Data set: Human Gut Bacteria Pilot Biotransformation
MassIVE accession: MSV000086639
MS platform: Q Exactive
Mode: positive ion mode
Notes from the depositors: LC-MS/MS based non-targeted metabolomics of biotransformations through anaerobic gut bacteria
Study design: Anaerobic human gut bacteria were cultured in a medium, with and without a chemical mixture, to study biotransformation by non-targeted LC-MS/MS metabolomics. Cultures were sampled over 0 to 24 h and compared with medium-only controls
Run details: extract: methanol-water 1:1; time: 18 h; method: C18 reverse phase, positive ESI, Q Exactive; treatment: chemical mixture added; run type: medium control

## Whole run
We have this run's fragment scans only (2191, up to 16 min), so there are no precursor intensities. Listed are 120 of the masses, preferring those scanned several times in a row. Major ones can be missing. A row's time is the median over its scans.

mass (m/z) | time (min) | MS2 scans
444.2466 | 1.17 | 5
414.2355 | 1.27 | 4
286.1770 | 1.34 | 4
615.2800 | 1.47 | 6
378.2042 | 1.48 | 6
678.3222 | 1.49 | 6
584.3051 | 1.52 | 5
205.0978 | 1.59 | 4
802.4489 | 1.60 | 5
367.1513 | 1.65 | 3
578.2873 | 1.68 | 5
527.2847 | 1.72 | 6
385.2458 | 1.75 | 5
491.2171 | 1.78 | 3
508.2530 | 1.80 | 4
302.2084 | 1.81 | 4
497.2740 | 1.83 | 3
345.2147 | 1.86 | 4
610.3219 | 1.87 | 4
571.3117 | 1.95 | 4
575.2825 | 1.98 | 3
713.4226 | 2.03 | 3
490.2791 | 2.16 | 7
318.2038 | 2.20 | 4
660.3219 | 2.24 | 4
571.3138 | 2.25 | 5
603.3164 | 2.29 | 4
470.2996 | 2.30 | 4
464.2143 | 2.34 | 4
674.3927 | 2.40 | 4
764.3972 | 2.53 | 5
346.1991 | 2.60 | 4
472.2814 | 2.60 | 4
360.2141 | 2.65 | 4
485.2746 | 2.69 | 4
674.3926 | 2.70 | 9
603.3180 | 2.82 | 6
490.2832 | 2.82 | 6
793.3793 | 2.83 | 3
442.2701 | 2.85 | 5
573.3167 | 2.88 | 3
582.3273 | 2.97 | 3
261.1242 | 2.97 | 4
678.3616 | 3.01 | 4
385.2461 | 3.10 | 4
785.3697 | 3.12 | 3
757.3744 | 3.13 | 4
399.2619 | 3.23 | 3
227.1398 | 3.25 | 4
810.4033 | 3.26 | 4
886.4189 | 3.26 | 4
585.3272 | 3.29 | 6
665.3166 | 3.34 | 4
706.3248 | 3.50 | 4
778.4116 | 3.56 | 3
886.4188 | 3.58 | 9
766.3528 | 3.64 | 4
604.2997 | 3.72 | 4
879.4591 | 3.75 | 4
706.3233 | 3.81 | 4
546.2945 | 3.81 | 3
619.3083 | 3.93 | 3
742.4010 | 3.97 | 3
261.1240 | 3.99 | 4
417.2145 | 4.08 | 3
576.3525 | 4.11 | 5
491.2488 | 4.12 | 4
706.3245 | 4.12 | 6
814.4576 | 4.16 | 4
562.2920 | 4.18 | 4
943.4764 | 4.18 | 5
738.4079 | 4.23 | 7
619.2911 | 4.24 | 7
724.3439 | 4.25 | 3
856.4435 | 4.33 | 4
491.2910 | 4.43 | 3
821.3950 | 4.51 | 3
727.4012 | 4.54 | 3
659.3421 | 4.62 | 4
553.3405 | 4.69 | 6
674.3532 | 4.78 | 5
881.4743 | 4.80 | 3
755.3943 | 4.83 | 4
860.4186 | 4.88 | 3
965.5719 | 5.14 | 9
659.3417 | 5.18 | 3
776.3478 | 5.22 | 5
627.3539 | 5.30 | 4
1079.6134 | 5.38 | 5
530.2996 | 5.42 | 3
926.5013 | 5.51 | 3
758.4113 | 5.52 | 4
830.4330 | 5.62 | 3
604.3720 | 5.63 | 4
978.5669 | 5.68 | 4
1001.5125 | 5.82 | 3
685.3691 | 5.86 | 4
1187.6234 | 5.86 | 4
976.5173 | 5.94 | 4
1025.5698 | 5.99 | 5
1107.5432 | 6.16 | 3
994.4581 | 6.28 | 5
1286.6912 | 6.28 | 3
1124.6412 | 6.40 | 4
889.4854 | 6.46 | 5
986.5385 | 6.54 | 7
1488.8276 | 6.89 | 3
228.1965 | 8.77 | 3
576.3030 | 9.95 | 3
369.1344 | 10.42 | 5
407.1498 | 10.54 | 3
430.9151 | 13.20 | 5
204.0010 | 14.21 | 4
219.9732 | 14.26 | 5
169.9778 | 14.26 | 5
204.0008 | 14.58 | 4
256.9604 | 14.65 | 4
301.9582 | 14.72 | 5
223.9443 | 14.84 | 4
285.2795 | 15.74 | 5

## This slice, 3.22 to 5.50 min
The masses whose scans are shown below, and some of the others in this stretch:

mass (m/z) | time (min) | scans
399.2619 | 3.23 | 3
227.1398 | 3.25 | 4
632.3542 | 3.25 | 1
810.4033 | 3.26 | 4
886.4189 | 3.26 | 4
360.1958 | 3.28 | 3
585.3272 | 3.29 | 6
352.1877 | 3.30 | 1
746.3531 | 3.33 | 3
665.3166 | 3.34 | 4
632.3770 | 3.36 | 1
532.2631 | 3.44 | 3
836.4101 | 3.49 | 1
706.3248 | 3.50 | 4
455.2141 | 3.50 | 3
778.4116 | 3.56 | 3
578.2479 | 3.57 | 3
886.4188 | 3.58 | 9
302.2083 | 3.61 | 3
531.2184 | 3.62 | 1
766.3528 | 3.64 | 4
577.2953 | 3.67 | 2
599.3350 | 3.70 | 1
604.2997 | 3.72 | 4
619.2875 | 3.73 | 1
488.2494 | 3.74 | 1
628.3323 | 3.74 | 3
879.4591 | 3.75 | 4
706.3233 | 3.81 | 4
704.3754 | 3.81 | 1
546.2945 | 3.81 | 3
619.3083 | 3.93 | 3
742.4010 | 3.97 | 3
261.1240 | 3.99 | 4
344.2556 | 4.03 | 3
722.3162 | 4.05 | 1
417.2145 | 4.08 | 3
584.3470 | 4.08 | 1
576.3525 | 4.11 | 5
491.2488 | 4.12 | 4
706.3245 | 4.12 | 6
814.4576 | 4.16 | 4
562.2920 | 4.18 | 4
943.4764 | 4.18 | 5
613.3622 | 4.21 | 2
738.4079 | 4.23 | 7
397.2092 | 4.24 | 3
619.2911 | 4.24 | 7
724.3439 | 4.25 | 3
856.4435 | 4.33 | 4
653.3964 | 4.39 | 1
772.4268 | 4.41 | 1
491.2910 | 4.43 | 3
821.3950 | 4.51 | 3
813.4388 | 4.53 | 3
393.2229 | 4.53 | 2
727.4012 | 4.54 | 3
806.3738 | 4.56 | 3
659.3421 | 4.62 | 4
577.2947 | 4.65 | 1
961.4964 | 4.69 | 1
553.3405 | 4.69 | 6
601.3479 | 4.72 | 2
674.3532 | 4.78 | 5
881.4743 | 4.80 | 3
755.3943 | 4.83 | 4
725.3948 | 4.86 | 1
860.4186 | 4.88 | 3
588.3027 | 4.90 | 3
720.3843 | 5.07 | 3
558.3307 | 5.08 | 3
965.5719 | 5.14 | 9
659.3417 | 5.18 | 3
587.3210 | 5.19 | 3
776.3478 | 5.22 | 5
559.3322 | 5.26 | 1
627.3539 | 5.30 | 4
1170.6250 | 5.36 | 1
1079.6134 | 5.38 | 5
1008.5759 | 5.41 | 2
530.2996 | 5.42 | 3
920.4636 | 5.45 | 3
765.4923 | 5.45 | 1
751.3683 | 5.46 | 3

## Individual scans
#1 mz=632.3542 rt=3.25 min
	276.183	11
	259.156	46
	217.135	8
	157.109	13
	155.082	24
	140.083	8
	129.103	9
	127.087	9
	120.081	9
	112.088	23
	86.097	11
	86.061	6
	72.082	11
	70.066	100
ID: Fragments with one fitting formula: 157.109 C6H13N4O+, 155.082 C7H11N2O2+, 140.083 C6H10N3O+, 129.103 C6H13N2O+, 127.087 C6H11N2O+, 120.081 C8H10N+, 112.088 C5H10N3+, 86.097 C5H12N+, 86.061 C4H8NO+. No confident formula. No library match.

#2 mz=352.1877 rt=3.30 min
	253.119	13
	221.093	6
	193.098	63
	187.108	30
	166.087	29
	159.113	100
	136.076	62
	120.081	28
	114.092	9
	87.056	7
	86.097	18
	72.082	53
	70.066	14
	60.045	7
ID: Tentatively Val-Ser-Phe, CC(C)C(N)C(=O)NC(CO)C(=O)NC(Cc1ccccc1)C(=O)O or a related isomer (C17H25N3O5, [M+H]+). Estimated probability 0.69.
Peak formulas, by exact mass:
253.119 C12H17N2O4+ (loss of C5H9NO)
221.093 C11H13N2O3+
193.098 C10H13N2O2+
187.108 C8H15N2O3+
166.087 C9H12NO2+
159.113 C7H15N2O2+
136.076 C8H10NO+
120.081 C8H10N+
114.092 C6H12NO+
87.056 C3H7N2O+
86.097 C5H12N+
72.082 C4H10N+
70.066 C4H8N+
60.045 C2H6NO+

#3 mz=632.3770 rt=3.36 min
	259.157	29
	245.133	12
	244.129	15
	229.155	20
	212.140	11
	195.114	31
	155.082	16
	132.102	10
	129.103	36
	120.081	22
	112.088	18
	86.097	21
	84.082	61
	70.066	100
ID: Fragments with one fitting formula: 155.082 C7H11N2O2+, 132.102 C6H14NO2+, 129.103 C6H13N2O+, 120.081 C8H10N+, 112.088 C5H10N3+, 86.097 C5H12N+, 84.082 C5H10N+. No confident formula. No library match.

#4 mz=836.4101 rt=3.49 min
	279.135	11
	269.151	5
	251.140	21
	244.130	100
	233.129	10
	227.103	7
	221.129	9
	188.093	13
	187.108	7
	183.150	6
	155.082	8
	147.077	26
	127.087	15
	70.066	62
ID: Tentative composition C38H58N7O14+. Estimated probability 0.66.
Peak formulas, by exact mass:
279.135 C14H19N2O4+
269.151 C13H21N2O4+
251.140 C13H19N2O3+
244.130 C10H18N3O4+
233.129 C13H17N2O2+
227.103 C10H15N2O4+
221.129 C12H17N2O2+
188.093 C8H14NO4+
187.108 C8H15N2O3+
183.150 C10H19N2O+
155.082 C7H11N2O2+
147.077 C5H11N2O3+
127.087 C6H11N2O+
70.066 C4H8N+

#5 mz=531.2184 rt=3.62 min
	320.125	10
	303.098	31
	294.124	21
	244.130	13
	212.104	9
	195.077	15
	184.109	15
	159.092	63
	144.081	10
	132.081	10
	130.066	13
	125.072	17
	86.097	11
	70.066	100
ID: Fragments with one fitting formula: 159.092 C10H11N2+, 144.081 C10H10N+, 132.081 C9H10N+, 130.066 C9H8N+, 125.072 C6H9N2O+, 86.097 C5H12N+. No confident formula. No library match.

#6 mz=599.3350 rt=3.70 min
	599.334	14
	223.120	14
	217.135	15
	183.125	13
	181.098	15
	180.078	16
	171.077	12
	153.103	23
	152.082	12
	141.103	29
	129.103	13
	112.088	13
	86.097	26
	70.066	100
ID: Fragments with one fitting formula: 171.077 C7H11N2O3+, 153.103 C8H13N2O+, 152.082 C7H10N3O+, 141.103 C7H13N2O+, 129.103 C6H13N2O+, 112.088 C5H10N3+, 86.097 C5H12N+. No confident formula. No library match.

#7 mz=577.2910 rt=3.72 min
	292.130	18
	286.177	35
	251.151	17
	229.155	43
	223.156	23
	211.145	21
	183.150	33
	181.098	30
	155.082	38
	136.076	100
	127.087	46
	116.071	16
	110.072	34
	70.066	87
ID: Fragments with one fitting formula: 155.082 C7H11N2O2+, 136.076 C8H10NO+, 127.087 C6H11N2O+, 116.071 C5H10NO2+, 110.072 C5H8N3+. No confident formula. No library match.

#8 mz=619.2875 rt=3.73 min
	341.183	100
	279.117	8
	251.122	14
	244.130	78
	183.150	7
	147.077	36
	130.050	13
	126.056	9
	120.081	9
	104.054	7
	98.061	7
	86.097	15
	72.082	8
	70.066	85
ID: Fragments with one fitting formula: 147.077 C5H11N2O3+, 130.050 C5H8NO3+, 126.056 C6H8NO2+, 120.081 C8H10N+, 98.061 C5H8NO+, 86.097 C5H12N+. No confident formula. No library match.

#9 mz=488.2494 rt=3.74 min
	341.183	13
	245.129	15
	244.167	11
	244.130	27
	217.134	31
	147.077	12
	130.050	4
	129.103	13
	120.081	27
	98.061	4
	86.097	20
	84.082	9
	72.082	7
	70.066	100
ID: Fragments with one fitting formula: 147.077 C5H11N2O3+, 129.103 C6H13N2O+, 120.081 C8H10N+, 86.097 C5H12N+. No confident formula. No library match.

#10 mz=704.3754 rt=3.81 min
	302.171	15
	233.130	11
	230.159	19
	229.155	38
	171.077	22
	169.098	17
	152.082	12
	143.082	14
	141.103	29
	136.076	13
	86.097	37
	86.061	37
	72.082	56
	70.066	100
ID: Fragments with one fitting formula: 171.077 C7H11N2O3+, 169.098 C8H13N2O2+, 152.082 C7H10N3O+, 143.082 C6H11N2O2+, 141.103 C7H13N2O+, 136.076 C8H10NO+, 86.097 C5H12N+, 86.061 C4H8NO+. No confident formula. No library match.

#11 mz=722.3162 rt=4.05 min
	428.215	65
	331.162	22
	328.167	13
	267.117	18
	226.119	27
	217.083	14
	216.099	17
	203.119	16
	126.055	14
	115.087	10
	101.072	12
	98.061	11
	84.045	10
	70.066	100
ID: Fragments with one fitting formula: 126.055 C6H8NO2+, 115.087 C5H11N2O+, 101.072 C4H9N2O+, 98.061 C5H8NO+, 84.045 C4H6NO+. No confident formula. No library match.

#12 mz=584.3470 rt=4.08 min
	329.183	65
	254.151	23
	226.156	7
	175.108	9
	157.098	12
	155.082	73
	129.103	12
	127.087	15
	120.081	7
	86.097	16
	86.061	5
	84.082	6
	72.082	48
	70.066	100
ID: Fragments with one fitting formula: 157.098 C7H13N2O2+, 155.082 C7H11N2O2+, 129.103 C6H13N2O+, 127.087 C6H11N2O+, 120.081 C8H10N+, 86.097 C5H12N+, 86.061 C4H8NO+, 84.082 C5H10N+. No confident formula. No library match.

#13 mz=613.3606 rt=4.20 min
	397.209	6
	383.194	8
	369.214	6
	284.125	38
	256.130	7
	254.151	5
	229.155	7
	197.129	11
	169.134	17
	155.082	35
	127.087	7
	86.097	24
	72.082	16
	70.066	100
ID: Fragments with one fitting formula: 169.134 C9H17N2O+, 155.082 C7H11N2O2+, 127.087 C6H11N2O+, 86.097 C5H12N+. No confident formula. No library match.

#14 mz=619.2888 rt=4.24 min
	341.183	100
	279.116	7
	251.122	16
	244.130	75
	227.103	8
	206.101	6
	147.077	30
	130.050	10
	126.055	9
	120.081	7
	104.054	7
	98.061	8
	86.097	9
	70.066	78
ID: Fragments with one fitting formula: 147.077 C5H11N2O3+, 130.050 C5H8NO3+, 126.055 C6H8NO2+, 120.081 C8H10N+, 98.061 C5H8NO+, 86.097 C5H12N+. No confident formula. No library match.

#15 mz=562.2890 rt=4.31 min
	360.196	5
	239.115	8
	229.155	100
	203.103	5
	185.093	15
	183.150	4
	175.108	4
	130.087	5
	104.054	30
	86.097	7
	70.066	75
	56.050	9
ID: Fragments with one fitting formula: 130.087 C6H12NO2+, 86.097 C5H12N+. No confident formula. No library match.

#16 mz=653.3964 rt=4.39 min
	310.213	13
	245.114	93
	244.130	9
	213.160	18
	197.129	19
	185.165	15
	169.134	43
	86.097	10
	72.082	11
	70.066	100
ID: Fragments with one fitting formula: 169.134 C9H17N2O+, 86.097 C5H12N+. No confident formula. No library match.

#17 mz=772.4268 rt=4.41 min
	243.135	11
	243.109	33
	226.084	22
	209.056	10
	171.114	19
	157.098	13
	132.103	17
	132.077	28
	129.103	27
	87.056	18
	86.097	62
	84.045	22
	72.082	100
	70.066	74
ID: Fragments with one fitting formula: 171.114 C8H15N2O2+, 157.098 C7H13N2O2+, 132.103 C6H14NO2+, 129.103 C6H13N2O+, 87.056 C3H7N2O+, 86.097 C5H12N+, 84.045 C4H6NO+. No confident formula. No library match.

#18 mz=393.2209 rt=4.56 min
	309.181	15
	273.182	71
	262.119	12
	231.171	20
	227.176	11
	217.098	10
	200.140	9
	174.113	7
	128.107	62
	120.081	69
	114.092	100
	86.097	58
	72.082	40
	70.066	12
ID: Fragments with one fitting formula: 174.113 C8H16NO3+, 128.107 C7H14NO+, 120.081 C8H10N+, 114.092 C6H12NO+, 86.097 C5H12N+. No confident formula. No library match.

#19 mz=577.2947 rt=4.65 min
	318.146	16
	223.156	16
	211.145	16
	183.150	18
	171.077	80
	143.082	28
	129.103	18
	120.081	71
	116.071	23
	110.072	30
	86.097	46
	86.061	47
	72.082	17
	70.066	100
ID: Fragments with one fitting formula: 171.077 C7H11N2O3+, 143.082 C6H11N2O2+, 129.103 C6H13N2O+, 120.081 C8H10N+, 116.071 C5H10NO2+, 110.072 C5H8N3+, 86.097 C5H12N+, 86.061 C4H8NO+. No confident formula. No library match.

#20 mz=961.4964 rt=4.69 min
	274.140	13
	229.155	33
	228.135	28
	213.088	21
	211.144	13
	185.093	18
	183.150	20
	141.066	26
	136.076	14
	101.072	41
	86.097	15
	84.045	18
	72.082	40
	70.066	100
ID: Fragments with one fitting formula: 141.066 C6H9N2O2+, 136.076 C8H10NO+, 101.072 C4H9N2O+, 86.097 C5H12N+, 84.045 C4H6NO+. No confident formula. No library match.

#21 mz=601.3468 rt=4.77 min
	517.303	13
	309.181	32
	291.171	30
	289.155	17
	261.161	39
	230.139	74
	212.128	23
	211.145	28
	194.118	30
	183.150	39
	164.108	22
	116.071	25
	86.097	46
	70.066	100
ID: Fragments with one fitting formula: 164.108 C10H14NO+, 116.071 C5H10NO2+, 86.097 C5H12N+. No confident formula. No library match.

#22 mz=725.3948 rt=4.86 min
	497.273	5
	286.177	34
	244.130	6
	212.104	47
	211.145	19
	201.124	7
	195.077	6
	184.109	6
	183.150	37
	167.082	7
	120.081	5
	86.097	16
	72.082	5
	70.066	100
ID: Fragments with one fitting formula: 167.082 C8H11N2O2+, 86.097 C5H12N+, 72.082 C4H10N+. No confident formula. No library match.

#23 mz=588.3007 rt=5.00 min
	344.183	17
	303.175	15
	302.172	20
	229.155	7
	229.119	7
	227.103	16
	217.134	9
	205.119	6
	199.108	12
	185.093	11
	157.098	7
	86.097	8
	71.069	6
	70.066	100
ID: Fragments with one fitting formula: 157.098 C7H13N2O2+, 86.097 C5H12N+. No confident formula. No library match.

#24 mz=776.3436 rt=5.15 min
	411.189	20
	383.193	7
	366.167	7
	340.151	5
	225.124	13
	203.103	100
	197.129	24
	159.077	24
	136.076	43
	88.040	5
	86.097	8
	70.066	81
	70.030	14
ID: Fragments with one fitting formula: 159.077 C6H11N2O3+, 136.076 C8H10NO+, 86.097 C5H12N+. No confident formula. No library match.

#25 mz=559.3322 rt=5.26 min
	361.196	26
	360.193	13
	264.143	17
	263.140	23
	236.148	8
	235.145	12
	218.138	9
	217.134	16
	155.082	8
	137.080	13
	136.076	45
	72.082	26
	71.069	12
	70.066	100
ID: Fragments with one fitting formula: 155.082 C7H11N2O2+, 136.076 C8H10NO+. No confident formula. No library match.

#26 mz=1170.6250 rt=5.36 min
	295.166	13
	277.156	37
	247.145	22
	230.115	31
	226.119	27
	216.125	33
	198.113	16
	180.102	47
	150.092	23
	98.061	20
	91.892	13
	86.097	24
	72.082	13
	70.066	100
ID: Fragments with one fitting formula: 150.092 C9H12NO+, 98.061 C5H8NO+, 86.097 C5H12N+. No confident formula. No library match.

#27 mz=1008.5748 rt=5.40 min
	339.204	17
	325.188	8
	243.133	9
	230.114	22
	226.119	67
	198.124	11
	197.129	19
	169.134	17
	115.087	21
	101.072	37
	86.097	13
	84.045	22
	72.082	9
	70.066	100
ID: Tentative composition C46H78N11O14+. Estimated probability 0.89.
Peak formulas, by exact mass:
230.114 C9H16N3O4+
226.119 C10H16N3O3+
198.124 C9H16N3O2+
197.129 C10H17N2O2+
169.134 C9H17N2O+
115.087 C5H11N2O+
101.072 C4H9N2O+
86.097 C5H12N+
84.045 C4H6NO+
72.082 C4H10N+
70.066 C4H8N+

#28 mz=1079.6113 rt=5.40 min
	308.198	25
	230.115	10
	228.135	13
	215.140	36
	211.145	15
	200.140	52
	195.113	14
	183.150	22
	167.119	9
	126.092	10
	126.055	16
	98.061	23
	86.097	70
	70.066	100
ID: Tentatively CCC(C)C(NC(=O)C(N)CC(N)=O)C(=O)N1CCCC1C(=O)N1CCCC1C(=O)NC(CC(C)C)C(=O)NC(C(=O)NC(CCC(N)=O)C(=O)NC(C(=O)N1CCCC1C(=O)NC(C(=O)O)C(C)C)C(C)O)C(C)O or a related isomer (C49H82N12O15, [M+H]+). Estimated probability 0.52.
Structure candidates for C49H82N12O15 [M+H]+, most likely first:
CCC(C)C(NC(=O)C(N)CC(N)=O)C(=O)N1CCCC1C(=O)N1CCCC1C(=O)NC(CC(C)C)C(=O)NC(C(=O)NC(CCC(N)=O)C(=O)NC(C(=O)N1CCCC1C(=O)NC(C(=O)O)C(C)C)C(C)O)C(C)O 25%
other 75%
Peak formulas, by exact mass:
308.198 C16H26N3O3+
228.135 C10H18N3O3+
215.140 C10H19N2O3+
211.145 C11H19N2O2+
200.140 C9H18N3O2+
195.113 C10H15N2O2+
183.150 C10H19N2O+
167.119 C9H15N2O+
126.092 C7H12NO+
126.055 C6H8NO2+
98.061 C5H8NO+
86.097 C5H12N+
70.066 C4H8N+

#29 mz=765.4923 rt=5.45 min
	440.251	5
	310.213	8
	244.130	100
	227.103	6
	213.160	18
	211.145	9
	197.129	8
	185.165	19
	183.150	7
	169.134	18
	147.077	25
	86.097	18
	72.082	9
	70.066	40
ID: C37H65N8O9+; most likely C37H64N8O9 as [M+H]+. No structure assigned. Estimated probability 0.76.
Peak formulas, by exact mass:
440.251 C20H34N5O6+
310.213 C16H28N3O3+
244.130 C10H18N3O4+
227.103 C10H15N2O4+
213.160 C11H21N2O2+
211.145 C11H19N2O2+
197.129 C10H17N2O2+
185.165 C10H21N2O+
183.150 C10H19N2O+
169.134 C9H17N2O+
147.077 C5H11N2O3+
86.097 C5H12N+
72.082 C4H10N+
70.066 C4H8N+

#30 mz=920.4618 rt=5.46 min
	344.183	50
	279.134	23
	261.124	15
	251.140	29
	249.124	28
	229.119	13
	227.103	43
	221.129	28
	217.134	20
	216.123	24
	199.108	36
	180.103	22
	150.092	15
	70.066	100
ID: Fragments with one fitting formula: 150.092 C9H12NO+. No confident formula. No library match.

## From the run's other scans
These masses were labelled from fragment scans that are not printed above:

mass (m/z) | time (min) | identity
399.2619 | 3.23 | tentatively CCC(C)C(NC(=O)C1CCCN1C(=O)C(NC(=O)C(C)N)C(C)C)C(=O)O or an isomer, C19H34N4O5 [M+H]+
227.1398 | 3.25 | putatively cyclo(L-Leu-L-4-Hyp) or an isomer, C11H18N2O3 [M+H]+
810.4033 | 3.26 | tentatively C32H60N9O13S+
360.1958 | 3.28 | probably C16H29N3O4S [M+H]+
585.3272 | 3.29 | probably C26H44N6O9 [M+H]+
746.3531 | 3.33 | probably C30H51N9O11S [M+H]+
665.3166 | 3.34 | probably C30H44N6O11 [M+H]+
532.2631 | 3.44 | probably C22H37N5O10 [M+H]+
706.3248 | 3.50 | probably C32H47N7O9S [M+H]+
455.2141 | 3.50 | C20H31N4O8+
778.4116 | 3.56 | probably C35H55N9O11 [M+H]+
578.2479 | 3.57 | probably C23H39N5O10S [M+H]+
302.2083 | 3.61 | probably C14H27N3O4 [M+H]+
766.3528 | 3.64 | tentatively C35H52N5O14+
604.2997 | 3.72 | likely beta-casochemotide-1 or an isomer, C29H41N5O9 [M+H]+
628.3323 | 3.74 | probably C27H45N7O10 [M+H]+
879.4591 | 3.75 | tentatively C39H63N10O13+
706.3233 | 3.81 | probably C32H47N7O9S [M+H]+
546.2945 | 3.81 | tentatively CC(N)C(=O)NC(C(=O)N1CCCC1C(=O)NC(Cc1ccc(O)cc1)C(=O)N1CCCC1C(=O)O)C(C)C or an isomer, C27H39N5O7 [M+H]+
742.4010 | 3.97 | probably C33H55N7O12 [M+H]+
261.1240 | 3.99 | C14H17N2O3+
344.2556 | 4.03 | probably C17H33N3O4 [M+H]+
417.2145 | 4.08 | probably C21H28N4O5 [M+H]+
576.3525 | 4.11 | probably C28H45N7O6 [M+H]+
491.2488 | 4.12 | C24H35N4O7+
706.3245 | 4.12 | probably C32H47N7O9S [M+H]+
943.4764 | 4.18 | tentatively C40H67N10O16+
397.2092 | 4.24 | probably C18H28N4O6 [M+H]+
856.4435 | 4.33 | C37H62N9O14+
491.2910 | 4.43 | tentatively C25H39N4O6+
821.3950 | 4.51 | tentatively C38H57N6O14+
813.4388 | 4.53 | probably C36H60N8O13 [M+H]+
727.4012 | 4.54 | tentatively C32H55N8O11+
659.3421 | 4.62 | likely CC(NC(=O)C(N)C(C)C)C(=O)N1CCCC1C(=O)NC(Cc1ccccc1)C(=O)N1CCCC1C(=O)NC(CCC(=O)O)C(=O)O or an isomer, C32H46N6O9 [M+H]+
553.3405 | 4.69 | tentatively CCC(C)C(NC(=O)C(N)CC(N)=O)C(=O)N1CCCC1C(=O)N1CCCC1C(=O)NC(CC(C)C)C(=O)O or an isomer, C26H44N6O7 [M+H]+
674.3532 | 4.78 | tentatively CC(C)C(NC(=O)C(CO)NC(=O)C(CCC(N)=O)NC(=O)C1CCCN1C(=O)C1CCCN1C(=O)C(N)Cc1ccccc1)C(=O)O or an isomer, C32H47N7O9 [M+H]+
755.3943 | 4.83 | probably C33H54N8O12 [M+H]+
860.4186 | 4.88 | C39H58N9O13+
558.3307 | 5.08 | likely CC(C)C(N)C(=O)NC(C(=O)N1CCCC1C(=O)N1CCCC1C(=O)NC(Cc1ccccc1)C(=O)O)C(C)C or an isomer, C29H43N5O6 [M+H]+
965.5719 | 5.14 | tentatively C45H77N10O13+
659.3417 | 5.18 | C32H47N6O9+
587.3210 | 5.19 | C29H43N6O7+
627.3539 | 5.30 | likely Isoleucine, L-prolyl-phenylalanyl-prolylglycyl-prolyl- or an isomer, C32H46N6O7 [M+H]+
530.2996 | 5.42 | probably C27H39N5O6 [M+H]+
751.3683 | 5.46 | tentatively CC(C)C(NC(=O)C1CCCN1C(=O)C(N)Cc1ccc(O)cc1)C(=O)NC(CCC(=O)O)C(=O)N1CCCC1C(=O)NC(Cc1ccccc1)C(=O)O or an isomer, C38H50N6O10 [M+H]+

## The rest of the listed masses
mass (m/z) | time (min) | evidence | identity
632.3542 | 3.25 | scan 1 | unlabelled
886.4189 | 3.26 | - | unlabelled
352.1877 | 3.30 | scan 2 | tentatively Val-Ser-Phe or an isomer, C17H25N3O5 [M+H]+
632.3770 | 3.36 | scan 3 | unlabelled
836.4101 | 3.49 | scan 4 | tentatively C38H58N7O14+
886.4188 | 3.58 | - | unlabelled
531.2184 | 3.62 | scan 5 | unlabelled
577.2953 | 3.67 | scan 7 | unlabelled
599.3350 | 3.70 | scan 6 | unlabelled
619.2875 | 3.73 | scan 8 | unlabelled
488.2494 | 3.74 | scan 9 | unlabelled
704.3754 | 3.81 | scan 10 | unlabelled
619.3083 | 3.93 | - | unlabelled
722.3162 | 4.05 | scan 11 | unlabelled
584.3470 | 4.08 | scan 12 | unlabelled
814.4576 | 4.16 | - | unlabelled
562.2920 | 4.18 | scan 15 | unlabelled
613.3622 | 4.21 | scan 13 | unlabelled
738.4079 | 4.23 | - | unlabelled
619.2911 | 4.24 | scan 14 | unlabelled
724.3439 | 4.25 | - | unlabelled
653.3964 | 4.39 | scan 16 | unlabelled
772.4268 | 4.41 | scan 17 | unlabelled
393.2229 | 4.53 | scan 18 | unlabelled
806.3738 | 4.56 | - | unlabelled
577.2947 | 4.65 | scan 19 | unlabelled
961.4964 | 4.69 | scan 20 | unlabelled
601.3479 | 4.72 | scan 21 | unlabelled
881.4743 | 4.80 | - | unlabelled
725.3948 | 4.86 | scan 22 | unlabelled
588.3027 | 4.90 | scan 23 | unlabelled
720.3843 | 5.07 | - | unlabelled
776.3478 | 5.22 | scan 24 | unlabelled
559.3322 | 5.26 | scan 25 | unlabelled
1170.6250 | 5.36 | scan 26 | unlabelled
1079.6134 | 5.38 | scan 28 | tentatively CCC(C)C(NC(=O)C(N)CC(N)=O)C(=O)N1CCCC1C(=O)N1CCCC1C(=O)NC(CC(C)C)C(=O)NC(C(=O)NC(CCC(N)=O)C(=O)NC(C(=O)N1CCCC1C(=O)NC(C(=O)O)C(C)C)C(C)O)C(C)O or an isomer, C49H82N12O15 [M+H]+
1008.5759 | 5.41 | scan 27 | tentatively C46H78N11O14+
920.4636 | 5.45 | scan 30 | unlabelled
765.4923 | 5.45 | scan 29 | probably C37H64N8O9 [M+H]+